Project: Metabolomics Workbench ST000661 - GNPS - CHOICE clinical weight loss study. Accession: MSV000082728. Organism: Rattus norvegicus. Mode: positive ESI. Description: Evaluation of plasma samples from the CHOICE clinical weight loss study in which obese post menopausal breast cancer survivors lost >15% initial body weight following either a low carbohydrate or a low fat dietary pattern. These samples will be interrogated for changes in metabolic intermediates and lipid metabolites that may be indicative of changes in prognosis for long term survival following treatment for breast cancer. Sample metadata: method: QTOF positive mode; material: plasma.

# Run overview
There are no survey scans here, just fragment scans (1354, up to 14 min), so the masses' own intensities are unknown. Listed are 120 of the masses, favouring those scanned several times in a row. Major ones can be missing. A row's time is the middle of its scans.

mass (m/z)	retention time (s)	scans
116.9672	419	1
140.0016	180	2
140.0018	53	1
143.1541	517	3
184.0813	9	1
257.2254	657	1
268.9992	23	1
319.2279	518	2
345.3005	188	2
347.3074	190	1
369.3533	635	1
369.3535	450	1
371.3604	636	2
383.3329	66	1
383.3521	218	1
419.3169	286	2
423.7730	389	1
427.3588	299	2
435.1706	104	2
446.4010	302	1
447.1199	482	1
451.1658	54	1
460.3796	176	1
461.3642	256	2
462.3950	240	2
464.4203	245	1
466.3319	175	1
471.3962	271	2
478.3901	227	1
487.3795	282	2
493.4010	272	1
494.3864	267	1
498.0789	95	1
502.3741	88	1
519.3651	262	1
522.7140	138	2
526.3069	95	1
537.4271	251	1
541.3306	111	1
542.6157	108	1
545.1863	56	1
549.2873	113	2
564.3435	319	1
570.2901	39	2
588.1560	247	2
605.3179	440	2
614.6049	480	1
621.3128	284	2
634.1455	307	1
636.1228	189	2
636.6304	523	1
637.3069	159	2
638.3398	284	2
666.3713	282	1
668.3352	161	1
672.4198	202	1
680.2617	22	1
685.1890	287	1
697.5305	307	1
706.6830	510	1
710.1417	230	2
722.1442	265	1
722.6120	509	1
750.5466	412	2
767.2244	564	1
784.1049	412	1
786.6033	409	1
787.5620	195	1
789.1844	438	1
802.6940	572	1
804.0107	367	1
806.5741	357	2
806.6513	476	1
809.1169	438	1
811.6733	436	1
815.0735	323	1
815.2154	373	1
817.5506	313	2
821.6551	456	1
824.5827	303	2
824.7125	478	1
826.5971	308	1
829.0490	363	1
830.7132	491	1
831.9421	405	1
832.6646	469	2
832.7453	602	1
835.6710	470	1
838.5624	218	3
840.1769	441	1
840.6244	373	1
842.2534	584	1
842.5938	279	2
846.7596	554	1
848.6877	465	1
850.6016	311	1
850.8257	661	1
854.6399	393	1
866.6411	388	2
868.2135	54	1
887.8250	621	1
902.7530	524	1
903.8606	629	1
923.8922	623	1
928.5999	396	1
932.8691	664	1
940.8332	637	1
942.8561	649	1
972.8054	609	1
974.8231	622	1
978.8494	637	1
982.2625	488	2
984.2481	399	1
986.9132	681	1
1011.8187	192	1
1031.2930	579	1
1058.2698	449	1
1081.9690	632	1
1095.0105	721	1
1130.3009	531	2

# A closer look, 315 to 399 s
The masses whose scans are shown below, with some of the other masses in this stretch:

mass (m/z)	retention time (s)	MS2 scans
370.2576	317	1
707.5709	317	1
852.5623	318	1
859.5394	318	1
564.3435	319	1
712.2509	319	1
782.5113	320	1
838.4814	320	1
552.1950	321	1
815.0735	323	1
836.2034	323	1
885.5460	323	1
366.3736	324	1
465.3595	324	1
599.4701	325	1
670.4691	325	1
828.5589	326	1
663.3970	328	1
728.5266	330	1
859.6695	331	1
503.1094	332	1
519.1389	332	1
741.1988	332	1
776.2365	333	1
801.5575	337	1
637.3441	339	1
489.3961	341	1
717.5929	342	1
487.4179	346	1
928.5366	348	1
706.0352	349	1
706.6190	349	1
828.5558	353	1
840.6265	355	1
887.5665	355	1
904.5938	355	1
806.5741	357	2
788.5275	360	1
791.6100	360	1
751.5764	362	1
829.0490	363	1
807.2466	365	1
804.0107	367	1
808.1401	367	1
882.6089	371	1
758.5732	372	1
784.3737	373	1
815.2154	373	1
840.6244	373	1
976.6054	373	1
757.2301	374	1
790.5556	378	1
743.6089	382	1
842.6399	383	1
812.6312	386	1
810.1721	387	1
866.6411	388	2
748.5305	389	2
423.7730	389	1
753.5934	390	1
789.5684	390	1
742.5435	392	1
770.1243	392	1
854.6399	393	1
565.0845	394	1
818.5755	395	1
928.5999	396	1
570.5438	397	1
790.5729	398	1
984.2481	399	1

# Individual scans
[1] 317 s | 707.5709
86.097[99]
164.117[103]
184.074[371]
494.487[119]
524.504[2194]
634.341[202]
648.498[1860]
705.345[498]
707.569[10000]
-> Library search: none. Ranked ion formulas (unconfirmed): C38H80N2O7P+, score 0.13. Precursor loses C3H9N to 648.498.

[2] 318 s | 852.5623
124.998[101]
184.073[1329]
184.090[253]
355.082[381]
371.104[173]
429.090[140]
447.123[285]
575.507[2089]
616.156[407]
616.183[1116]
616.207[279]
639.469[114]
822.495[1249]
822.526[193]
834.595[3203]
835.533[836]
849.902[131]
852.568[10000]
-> Formula only (level 4): ion C43H83NO13P+; adduct uncertain.
Peak formulas, by exact mass: 852.568 C43H83NO13P+ precursor | 835.533 C43H80O13P+ (loss of NH3) | 575.507 C37H67O4+ | 371.104 C20H20O5P+ | 184.073 C5H15NO4P+

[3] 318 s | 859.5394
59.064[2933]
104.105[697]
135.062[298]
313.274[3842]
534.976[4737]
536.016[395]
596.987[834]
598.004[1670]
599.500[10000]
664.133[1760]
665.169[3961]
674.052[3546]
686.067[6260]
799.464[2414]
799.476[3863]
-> Likely the lipid PI 36:4 (C45H79O13P, [M+H]+).

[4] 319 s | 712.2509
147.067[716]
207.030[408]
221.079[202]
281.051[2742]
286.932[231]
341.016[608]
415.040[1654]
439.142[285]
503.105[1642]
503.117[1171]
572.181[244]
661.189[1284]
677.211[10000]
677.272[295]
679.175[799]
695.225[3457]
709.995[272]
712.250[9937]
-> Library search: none. No formula scored well. Precursor loses NH3 to 695.225, H2O + NH3 to 677.211.

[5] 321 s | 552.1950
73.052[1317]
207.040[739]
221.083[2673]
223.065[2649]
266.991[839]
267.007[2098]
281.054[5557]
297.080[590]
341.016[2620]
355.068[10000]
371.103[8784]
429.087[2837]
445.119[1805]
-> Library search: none. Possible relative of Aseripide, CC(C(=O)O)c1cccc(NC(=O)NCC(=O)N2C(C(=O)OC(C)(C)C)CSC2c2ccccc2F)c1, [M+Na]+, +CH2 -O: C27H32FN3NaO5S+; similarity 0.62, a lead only. No formula scored well.

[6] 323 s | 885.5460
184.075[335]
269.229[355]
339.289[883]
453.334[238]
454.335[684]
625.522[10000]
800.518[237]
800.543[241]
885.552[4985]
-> Ion C47H82O13P+, likely [M+H]+ of C47H81O13P; structure open. Estimated probability 0.95. Class: Glycerophospholipids.
Peak formulas, by exact mass: 885.552 C47H82O13P+ precursor | 339.289 C21H39O3+

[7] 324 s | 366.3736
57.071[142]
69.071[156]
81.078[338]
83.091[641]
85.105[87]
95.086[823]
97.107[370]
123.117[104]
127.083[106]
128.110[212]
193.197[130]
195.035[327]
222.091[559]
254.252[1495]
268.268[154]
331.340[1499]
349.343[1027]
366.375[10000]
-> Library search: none. No formula scored well. Low-mass fragments fit 123.117 C9H15+, 95.086 C7H11+, 69.071 C5H9+, 57.071 C4H9+.

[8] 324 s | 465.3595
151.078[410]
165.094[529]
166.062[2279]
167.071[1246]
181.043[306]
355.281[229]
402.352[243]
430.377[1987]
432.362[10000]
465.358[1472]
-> Ion formula probably C28H49O5+. This scan alone may not settle the call.

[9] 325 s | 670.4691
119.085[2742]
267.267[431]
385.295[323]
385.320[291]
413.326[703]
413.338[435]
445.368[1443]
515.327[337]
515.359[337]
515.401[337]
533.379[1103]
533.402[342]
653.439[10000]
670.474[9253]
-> Ion C40H64NO7+, likely [M+NH4]+ of C40H60O7; structure open. Estimated probability 0.77.
Peak formulas, by exact mass: 670.474 C40H64NO7+ precursor | 653.439 C40H61O7+ (loss of NH3) | 445.368 C29H49O3+ | 413.326 C24H45O5+ | 119.085 C9H11+

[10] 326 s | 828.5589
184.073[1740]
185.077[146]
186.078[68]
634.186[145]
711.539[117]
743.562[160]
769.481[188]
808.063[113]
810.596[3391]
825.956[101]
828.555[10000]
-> Ion formula probably C48H79NO8P+.

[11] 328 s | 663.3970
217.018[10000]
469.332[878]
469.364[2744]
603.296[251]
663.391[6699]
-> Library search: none. Ranked ion formulas (unconfirmed): C37H61O6P2+, score 0.24; C31H60NaO13+, score 0.20.

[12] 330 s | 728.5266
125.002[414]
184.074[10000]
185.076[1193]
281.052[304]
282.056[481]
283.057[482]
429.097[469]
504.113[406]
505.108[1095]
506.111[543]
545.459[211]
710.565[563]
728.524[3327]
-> phosphatidylcholine; PC 32:3; C40H74NO8P; [M+H]+.
Peak formulas, by exact mass: 728.524 C40H75NO8P+ precursor | 184.074 C5H15NO4P+

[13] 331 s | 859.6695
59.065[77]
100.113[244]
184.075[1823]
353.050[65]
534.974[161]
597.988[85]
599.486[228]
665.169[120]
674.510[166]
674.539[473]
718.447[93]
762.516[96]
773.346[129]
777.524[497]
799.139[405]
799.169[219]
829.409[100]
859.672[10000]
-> Likely the lipid SM 46:7;O2 (C51H91N2O6P, [M+H]+). This scan alone may not settle the call. Estimated probability 0.74.
Peak formulas, by exact mass: 859.672 C51H92N2O6P+ precursor | 184.075 C12H10NO+ | 100.113 C6H14N+

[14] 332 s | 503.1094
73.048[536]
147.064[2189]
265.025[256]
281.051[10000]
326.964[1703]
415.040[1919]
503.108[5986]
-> Likely siloxane background ion. Estimated probability 0.95.

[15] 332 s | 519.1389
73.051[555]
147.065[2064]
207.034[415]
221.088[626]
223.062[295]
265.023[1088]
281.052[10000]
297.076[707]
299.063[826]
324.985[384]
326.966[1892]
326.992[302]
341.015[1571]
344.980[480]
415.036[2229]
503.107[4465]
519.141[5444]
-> Likely siloxane background ion. Estimated probability 0.95.

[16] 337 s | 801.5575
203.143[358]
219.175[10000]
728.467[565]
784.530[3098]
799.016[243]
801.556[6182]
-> [M+NH4]+ of C48H69N3O6; best candidate, uncertain: Irganox 3114, CC(C)(C)c1cc(Cn2c(=O)n(Cc3cc(C(C)(C)C)c(O)c(C(C)(C)C)c3)c(=O)n(Cc3cc(C(C)(C)C)c(O)c(C(C)(C)C)c3)c2=O)cc(C(C)(C)C)c1O. Estimated probability 0.66. Class: Benzene and substituted derivatives.
Possible structures for C48H69N3O6 [M+NH4]+ (probability): 0.66 Irganox 3114, CC(C)(C)c1cc(Cn2c(=O)n(Cc3cc(C(C)(C)C)c(O)c(C(C)(C)C)c3)c(=O)n(Cc3cc(C(C)(C)C)c(O)c(C(C)(C)C)c3)c2=O)cc(C(C)(C)C)c1O | 0.34 other
Peak formulas, by exact mass: 801.556 C48H73N4O6+ precursor | 784.530 C48H70N3O6+ (loss of NH3) | 728.467 C44H62N3O6+ (loss of C4H11N) | 219.175 C15H23O+

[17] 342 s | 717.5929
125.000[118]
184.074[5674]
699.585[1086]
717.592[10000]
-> SM 35:1;O2, C40H81N2O6P, [M+H]+; sphingomyelin by its class-specific fragments.
Peak formulas, by exact mass: 717.592 C40H82N2O6P+ precursor | 699.585 C40H80N2O5P+ (loss of H2O) | 184.074 C5H15NO4P+

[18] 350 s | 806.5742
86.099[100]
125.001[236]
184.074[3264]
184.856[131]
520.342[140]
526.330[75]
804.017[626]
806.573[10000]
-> Lipid: PC 38:6 (C46H80NO8P, [M+H]+).
Peak formulas, by exact mass: 806.573 C46H81NO8P+ precursor | 520.342 C26H51NO7P+ | 184.074 C5H15NO4P+ | 125.001 C2H6O4P+

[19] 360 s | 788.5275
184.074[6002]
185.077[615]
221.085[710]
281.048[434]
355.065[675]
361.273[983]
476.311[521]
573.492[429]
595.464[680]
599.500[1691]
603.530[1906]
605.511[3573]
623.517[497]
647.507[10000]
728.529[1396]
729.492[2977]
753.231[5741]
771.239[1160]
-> Ion formula C45H75NO8P+; adduct and structure open. Estimated probability 0.92. Class: Glycerophospholipids.
Peak formulas, by exact mass: 729.492 C43H70O7P+ (loss of C2H5NO) | 647.507 C43H67O4+ (loss of C2H8NO4P) | 361.273 C23H37O3+ | 184.074 C5H15NO4P+

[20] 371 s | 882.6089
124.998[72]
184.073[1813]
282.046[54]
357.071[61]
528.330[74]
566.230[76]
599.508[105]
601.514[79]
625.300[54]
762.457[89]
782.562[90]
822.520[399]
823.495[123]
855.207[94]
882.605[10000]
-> Fragments are those of a phosphatidylcholine. Mass fits PC 44:10, C52H84NO8P, as [M+H]+.
Peak formulas, by exact mass: 882.605 C52H85NO8P+ precursor | 822.520 C49H75O8P+• | 184.073 C5H15NO4P+

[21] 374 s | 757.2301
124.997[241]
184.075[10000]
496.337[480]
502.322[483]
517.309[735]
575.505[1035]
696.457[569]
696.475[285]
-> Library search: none. No formula scored well.

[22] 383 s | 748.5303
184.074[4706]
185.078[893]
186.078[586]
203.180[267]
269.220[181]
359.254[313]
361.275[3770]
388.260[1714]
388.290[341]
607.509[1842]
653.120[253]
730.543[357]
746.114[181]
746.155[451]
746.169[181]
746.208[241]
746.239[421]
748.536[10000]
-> Ion formula C43H75NO7P+; adduct and structure open. Estimated probability 0.99. Class: Glycerophospholipids.
Peak formulas, by exact mass: 748.536 C43H75NO7P+ precursor | 607.509 C41H67O3+ (loss of C2H8NO4P) | 388.260 C20H39NO4P+ | 361.275 C23H37O3+ | 203.180 C15H23+ | 184.074 C5H15NO4P+

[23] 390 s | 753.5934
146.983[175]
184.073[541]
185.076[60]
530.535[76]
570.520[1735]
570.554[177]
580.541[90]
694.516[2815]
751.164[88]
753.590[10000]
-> Lipid SM 36:1;O2 (C41H83N2O6P, [M+Na]+); chains and positions are not fixed. Estimated probability 0.93.
Peak formulas, by exact mass: 753.590 C41H83N2NaO6P+ precursor | 694.516 C38H74NNaO6P+ (loss of C3H9N) | 146.983 C2H5NaO4P+

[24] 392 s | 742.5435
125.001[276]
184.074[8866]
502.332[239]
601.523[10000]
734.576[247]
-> Ion formula C41H77NO8P+; adduct and structure open. Estimated probability 0.98. Class: Glycerophospholipids.
Peak formulas, by exact mass: 601.523 C39H69O4+ (loss of C2H8NO4P) | 184.074 C5H15NO4P+

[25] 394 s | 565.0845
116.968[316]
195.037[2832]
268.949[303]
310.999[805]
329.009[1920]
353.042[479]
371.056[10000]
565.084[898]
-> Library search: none. Ranked ion formulas (unconfirmed): C16H27N2O16P2+, score 0.11.

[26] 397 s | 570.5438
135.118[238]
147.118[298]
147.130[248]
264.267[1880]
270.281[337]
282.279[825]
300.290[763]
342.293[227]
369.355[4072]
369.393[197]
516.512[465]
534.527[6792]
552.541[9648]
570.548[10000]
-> Likely inorganic or metal-containing ion. Estimated probability 0.80.

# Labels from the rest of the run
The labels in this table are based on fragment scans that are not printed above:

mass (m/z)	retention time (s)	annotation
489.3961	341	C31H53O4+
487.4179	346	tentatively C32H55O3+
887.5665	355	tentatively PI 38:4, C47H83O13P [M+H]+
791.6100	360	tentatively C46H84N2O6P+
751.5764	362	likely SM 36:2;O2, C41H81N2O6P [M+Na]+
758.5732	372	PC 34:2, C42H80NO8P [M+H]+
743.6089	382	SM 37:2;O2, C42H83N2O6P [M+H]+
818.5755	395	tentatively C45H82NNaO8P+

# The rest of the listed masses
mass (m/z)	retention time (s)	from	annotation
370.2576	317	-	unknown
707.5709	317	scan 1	unknown
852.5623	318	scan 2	C43H83NO13P+
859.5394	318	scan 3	likely PI 36:4, C45H79O13P [M+H]+
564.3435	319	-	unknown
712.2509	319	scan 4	unknown
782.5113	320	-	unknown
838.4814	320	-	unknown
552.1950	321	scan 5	unknown
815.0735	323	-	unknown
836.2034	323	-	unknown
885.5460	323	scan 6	probably C47H81O13P [M+H]+
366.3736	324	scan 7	unknown
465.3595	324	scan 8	tentatively C28H49O5+
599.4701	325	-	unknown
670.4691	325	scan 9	probably C40H60O7 [M+NH4]+
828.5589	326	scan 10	tentatively C48H79NO8P+
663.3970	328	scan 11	unknown
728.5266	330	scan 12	PC 32:3, C40H74NO8P [M+H]+
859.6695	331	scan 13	likely SM 46:7;O2, C51H91N2O6P [M+H]+
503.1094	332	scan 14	probably a siloxane background ion
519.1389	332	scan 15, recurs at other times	probably a siloxane background ion (perhaps background, or a peak's tail)
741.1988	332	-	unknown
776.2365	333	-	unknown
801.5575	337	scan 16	tentatively Irganox 3114, C48H69N3O6 [M+NH4]+, usually a lab contaminant
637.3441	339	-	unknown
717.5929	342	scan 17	SM 35:1;O2, C40H81N2O6P [M+H]+
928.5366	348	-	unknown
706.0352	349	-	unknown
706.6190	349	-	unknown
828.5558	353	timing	probably [M+Na]+ of the molecule that gives 806.5741 (PC 38:6)
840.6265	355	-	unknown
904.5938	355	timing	probably [M+NH4]+ of the molecule that gives 887.5665 (tentatively PI 38:4)
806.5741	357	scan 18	PC 38:6, C46H80NO8P [M+H]+
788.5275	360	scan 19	C45H75NO8P+
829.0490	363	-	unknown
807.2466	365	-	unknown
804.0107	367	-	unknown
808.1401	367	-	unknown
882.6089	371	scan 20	PC 44:10, C52H84NO8P [M+H]+
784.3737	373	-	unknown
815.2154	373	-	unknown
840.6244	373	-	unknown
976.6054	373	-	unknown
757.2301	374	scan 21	unknown
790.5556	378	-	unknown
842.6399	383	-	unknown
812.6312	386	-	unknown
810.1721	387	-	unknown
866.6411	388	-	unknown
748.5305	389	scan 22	C43H75NO7P+
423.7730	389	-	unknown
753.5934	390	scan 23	SM 36:1;O2, C41H83N2O6P [M+Na]+
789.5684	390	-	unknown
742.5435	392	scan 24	C41H77NO8P+
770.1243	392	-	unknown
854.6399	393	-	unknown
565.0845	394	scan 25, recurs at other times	unknown (perhaps background, or a peak's tail)
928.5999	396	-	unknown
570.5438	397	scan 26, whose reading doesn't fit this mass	unknown
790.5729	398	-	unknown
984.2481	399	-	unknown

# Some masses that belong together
- At 355 s, 2 masses probably come from one molecule, tentatively PI 38:4 (C47H83O13P): 887.5665 [M+H]+ and 904.5938 [M+NH4]+.
- At 357 s, 2 masses probably come from one molecule, PC 38:6 (C46H80NO8P): 806.5741 [M+H]+ and 828.5558 [M+Na]+.